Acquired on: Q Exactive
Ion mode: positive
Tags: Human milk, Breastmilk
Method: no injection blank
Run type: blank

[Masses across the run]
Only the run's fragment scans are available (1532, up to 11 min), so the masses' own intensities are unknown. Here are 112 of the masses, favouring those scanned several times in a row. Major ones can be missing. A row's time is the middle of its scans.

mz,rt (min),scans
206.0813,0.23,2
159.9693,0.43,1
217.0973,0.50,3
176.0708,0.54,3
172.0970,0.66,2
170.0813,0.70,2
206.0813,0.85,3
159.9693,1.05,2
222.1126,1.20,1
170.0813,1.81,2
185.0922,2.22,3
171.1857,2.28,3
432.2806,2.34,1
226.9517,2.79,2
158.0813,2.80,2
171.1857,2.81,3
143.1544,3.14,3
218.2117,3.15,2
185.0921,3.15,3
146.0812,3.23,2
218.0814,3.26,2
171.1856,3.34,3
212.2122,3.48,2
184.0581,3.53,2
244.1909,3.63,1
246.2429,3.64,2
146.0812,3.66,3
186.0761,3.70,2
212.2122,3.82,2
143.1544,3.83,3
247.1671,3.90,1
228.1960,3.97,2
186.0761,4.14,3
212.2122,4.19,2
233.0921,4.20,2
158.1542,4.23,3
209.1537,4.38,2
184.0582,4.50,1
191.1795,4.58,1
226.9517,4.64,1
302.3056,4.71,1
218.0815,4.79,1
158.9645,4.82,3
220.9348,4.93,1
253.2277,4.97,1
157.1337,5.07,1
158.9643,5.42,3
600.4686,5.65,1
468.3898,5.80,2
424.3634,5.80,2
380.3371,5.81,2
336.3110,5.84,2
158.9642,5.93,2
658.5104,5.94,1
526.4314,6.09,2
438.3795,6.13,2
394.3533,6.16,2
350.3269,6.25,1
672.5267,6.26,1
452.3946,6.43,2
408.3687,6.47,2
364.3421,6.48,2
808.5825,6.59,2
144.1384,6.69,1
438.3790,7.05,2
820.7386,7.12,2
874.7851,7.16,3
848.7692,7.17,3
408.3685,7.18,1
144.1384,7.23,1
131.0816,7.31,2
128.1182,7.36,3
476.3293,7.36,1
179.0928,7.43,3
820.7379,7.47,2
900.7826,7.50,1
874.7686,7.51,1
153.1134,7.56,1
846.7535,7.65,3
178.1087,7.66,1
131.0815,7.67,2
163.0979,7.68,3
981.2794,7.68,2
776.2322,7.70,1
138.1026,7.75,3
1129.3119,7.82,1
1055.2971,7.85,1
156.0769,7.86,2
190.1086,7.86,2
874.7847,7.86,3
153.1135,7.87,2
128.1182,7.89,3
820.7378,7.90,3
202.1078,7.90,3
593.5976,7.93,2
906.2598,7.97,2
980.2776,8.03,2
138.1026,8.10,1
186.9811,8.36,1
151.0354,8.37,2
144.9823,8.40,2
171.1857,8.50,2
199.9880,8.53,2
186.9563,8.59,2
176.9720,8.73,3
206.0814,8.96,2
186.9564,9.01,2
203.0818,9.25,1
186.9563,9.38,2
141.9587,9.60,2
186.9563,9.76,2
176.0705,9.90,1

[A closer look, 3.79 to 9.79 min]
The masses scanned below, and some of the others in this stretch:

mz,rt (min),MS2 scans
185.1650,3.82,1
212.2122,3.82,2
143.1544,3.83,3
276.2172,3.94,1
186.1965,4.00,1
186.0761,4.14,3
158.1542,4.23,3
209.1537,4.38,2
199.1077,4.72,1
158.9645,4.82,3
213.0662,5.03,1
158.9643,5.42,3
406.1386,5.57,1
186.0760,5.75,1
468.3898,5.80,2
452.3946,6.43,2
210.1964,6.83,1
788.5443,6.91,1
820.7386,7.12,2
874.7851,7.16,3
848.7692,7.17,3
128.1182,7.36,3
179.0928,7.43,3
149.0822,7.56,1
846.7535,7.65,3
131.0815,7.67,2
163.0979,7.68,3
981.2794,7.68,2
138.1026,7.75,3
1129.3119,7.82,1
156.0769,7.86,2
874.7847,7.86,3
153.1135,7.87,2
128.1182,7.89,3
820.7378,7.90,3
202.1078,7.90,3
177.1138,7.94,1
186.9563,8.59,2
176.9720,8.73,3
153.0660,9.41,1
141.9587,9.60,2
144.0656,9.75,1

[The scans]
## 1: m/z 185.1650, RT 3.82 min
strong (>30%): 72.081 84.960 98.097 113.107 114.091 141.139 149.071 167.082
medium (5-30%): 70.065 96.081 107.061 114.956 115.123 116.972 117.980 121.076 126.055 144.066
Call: Tentative composition C10H21N2O+.
Peak formulas, by exact mass: 141.139 = C8H17N2+ (loss of C2H4O); 115.123 = C6H15N2+ (loss of C4H6O); 114.091 = C6H12NO+ (loss of C4H9N); 113.107 = C6H13N2+ (loss of C4H8O); 98.097 = C6H12N+ (loss of C4H9NO); 96.081 = C6H10N+ (loss of C4H11NO); 72.081 = C4H10N+; 70.065 = C4H8N+

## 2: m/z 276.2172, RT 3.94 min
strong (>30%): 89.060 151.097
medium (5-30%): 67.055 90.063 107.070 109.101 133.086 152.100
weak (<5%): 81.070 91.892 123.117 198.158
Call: Tentative composition C14H30NO4+.
Possible structures for C14H26O4 [M+NH4]+ (probability): 2-[2-(2-octa-2,7-dienoxyethoxy)ethoxy]ethanol, C=CCCCC=CCOCCOCCOCCO, p=17%; none of these, p=83%
Peak formulas, by exact mass: 151.097 = C6H15O4+; 123.117 = C9H15+; 109.101 = C8H13+; 107.070 = C4H11O3+; 81.070 = C6H9+; 67.055 = C5H7+

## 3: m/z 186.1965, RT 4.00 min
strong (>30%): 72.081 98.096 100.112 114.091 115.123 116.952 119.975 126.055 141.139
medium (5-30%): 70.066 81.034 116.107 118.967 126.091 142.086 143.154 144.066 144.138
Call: Likely formula C10H23N3 ([M+H]+, ion C10H24N3+).

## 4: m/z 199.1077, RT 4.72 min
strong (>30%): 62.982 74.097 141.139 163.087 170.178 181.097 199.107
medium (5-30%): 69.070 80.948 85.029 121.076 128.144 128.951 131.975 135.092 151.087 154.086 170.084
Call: Tentative composition C9H15N2O3+.

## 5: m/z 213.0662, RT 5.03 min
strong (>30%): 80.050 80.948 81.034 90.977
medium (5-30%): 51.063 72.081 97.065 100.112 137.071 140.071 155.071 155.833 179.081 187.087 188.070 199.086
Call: Fragments with one fitting formula: 80.050 C5H6N+.

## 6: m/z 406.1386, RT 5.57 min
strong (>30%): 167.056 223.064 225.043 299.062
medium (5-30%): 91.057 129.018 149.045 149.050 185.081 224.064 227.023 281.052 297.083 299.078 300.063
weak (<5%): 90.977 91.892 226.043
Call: Reads as siloxane background ion.

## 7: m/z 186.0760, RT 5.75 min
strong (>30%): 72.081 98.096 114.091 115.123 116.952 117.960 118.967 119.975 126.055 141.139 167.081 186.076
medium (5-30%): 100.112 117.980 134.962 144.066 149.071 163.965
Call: Tentative composition C8H12NO4+. Much of the strong signal is not assigned to this ion.

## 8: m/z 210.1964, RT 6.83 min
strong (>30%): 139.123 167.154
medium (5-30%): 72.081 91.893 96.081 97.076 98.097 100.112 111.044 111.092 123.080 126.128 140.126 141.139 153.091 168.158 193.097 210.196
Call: Tentative composition C12H24N3+.
Peak formulas, by exact mass: 210.196 = C12H24N3+ (precursor); 167.154 = C10H19N2+ (loss of C2H5N); 141.139 = C8H17N2+ (loss of C4H7N); 139.123 = C8H15N2+ (loss of C4H9N); 126.128 = C8H16N+ (loss of C4H8N2); 111.092 = C6H11N2+ (loss of C6H13N); 100.112 = C6H14N+; 98.097 = C6H12N+; 97.076 = C5H9N2+; 96.081 = C6H10N+; 72.081 = C4H10N+

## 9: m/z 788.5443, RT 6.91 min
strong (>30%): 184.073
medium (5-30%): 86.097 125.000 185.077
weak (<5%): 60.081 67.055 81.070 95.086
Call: Probably PS 36:2, C42H78NO10P, as [M+H]+.
Peak formulas, by exact mass: 184.073 = C5H15NO4P+; 125.000 = C2H6O4P+; 86.097 = C5H12N+

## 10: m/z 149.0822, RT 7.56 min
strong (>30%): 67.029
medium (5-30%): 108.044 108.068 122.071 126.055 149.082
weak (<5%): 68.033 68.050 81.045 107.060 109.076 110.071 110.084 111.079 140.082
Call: Likely formula C7H8N4 ([M+H]+, ion C7H9N4+).
Possible structures for C7H8N4 [M+H]+ (probability): (2,6-dimethylpyrimidin-4-yl)cyanamide, Cc1cc(NC#N)nc(C)n1, p=14%; 5,7-dimethyl-[1,2,4]triazolo[1,5-a]pyrimidine, Cc1cc(C)n2ncnc2n1, p=10%; 5,7-dimethyl-[1,2,4]triazolo[4,3-c]pyrimidine, Cc1cc2nncn2c(C)n1, p=5%; 5,7-Dimethyl-[1,2,4]triazolo[4,3-a]pyrimidine, Cc1cc(C)n2cnnc2n1, p=3%; none of these, p=68%
Peak formulas, by exact mass: 149.082 = C7H9N4+ (precursor); 122.071 = C6H8N3+ (loss of HCN); 109.076 = C6H9N2+ (loss of CN2); 108.068 = C6H8N2+•; 68.050 = C4H6N+ (loss of C3H3N3); 67.029 = C3H3N2+ (loss of C4H6N2)

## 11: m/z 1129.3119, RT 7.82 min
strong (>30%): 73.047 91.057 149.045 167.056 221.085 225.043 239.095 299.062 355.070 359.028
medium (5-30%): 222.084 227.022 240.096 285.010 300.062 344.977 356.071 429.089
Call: Reads as siloxane background ion.

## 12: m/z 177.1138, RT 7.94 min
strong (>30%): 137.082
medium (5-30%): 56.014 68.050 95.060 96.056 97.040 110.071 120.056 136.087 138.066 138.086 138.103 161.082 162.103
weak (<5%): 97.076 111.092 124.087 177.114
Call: Tentative composition C9H13N4+. The call may need more than this one scan.
Peak formulas, by exact mass: 177.114 = C9H13N4+ (precursor); 161.082 = C8H9N4+ (loss of CH4); 138.103 = C7H12N3+ (loss of C2HN); 137.082 = C6H9N4+ (loss of C3H4); 136.087 = C7H10N3+ (loss of C2H3N); 124.087 = C6H10N3+ (loss of C3H3N); 120.056 = C6H6N3+ (loss of C3H7N); 110.071 = C5H8N3+ (loss of C4H5N); 96.056 = C4H6N3+ (loss of C5H7N); 95.060 = C5H7N2+ (loss of C4H6N2); 68.050 = C4H6N+

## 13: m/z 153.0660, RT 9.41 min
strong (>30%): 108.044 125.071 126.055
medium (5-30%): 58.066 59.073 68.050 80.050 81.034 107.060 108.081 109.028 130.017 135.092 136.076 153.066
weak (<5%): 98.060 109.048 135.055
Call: Likely formula C7H8N2O2 ([M+H]+, ion C7H9N2O2+).
Peak formulas, by exact mass: 153.066 = C7H9N2O2+ (precursor); 135.055 = C7H7N2O+ (loss of H2O); 126.055 = C6H8NO2+ (loss of HCN); 125.071 = C6H9N2O+ (loss of CO); 109.028 = C6H5O2+ (loss of CH4N2); 108.044 = C6H6NO+ (loss of CH3NO); 107.060 = C6H7N2+ (loss of CH2O2); 81.034 = C5H5O+ (loss of C2H4N2O); 80.050 = C5H6N+ (loss of C2H3NO2); 68.050 = C4H6N+ (loss of C3H3NO2)

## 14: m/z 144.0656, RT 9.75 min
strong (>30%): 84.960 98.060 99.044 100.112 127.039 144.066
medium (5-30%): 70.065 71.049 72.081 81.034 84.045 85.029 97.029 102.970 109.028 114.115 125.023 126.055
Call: The ion is C6H10NO3+.
Peak formulas, by exact mass: 144.066 = C6H10NO3+ (precursor); 127.039 = C6H7O3+ (loss of NH3); 126.055 = C6H8NO2+ (loss of H2O); 109.028 = C6H5O2+ (loss of H2O + NH3); 99.044 = C5H7O2+ (loss of CH3NO); 98.060 = C5H8NO+ (loss of CH2O2); 97.029 = C5H5O2+ (loss of CH5NO); 85.029 = C4H5O2+ (loss of C2H5NO); 84.045 = C4H6NO+ (loss of C2H4O2); 81.034 = C5H5O+ (loss of CH5NO2); 72.081 = C4H10N+ (loss of C2O3); 71.049 = C4H7O+ (loss of C2H3NO2); 70.065 = C4H8N+ (loss of C2H2O3)

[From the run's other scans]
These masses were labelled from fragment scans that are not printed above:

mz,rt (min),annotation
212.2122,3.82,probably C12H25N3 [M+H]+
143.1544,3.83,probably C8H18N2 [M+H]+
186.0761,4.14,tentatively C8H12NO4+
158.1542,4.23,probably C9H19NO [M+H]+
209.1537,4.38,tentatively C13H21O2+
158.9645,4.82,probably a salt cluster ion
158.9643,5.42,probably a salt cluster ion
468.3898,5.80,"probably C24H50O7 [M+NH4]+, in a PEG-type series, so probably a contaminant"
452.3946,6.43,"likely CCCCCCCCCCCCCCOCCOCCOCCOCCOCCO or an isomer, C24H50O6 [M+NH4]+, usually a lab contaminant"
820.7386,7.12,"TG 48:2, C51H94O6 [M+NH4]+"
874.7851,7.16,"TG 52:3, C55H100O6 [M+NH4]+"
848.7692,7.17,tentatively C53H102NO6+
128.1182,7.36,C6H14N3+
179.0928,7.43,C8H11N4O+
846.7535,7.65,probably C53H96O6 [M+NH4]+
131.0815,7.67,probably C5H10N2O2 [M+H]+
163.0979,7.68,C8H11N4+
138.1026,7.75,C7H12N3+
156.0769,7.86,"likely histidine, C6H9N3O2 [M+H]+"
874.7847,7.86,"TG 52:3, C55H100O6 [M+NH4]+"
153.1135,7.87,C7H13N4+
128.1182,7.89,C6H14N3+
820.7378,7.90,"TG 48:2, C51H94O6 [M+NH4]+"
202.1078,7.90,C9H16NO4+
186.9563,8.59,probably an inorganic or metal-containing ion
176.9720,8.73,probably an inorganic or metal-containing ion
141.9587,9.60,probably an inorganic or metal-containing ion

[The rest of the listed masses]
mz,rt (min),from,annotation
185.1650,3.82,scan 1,tentatively C10H21N2O+
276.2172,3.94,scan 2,tentatively C14H30NO4+
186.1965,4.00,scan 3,probably C10H23N3 [M+H]+
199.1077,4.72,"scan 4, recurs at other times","tentatively C9H15N2O3+ (perhaps background, or a peak's tail)"
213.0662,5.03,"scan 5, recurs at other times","not assigned (perhaps background, or a peak's tail)"
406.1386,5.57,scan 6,probably a siloxane background ion
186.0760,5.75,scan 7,tentatively C8H12NO4+ (the spectrum may be mixed)
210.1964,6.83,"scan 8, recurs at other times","tentatively C12H24N3+ (perhaps background, or a peak's tail)"
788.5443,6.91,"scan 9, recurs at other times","likely PS 36:2, C42H78NO10P [M+H]+ (perhaps background, or a peak's tail)"
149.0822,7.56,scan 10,probably C7H8N4 [M+H]+
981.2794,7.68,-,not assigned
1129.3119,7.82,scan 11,probably a siloxane background ion
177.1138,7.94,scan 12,tentatively C9H13N4+
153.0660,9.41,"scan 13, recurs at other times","probably C7H8N2O2 [M+H]+ (perhaps background, or a peak's tail)"
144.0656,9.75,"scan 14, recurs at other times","C6H10NO3+ (perhaps background, or a peak's tail)"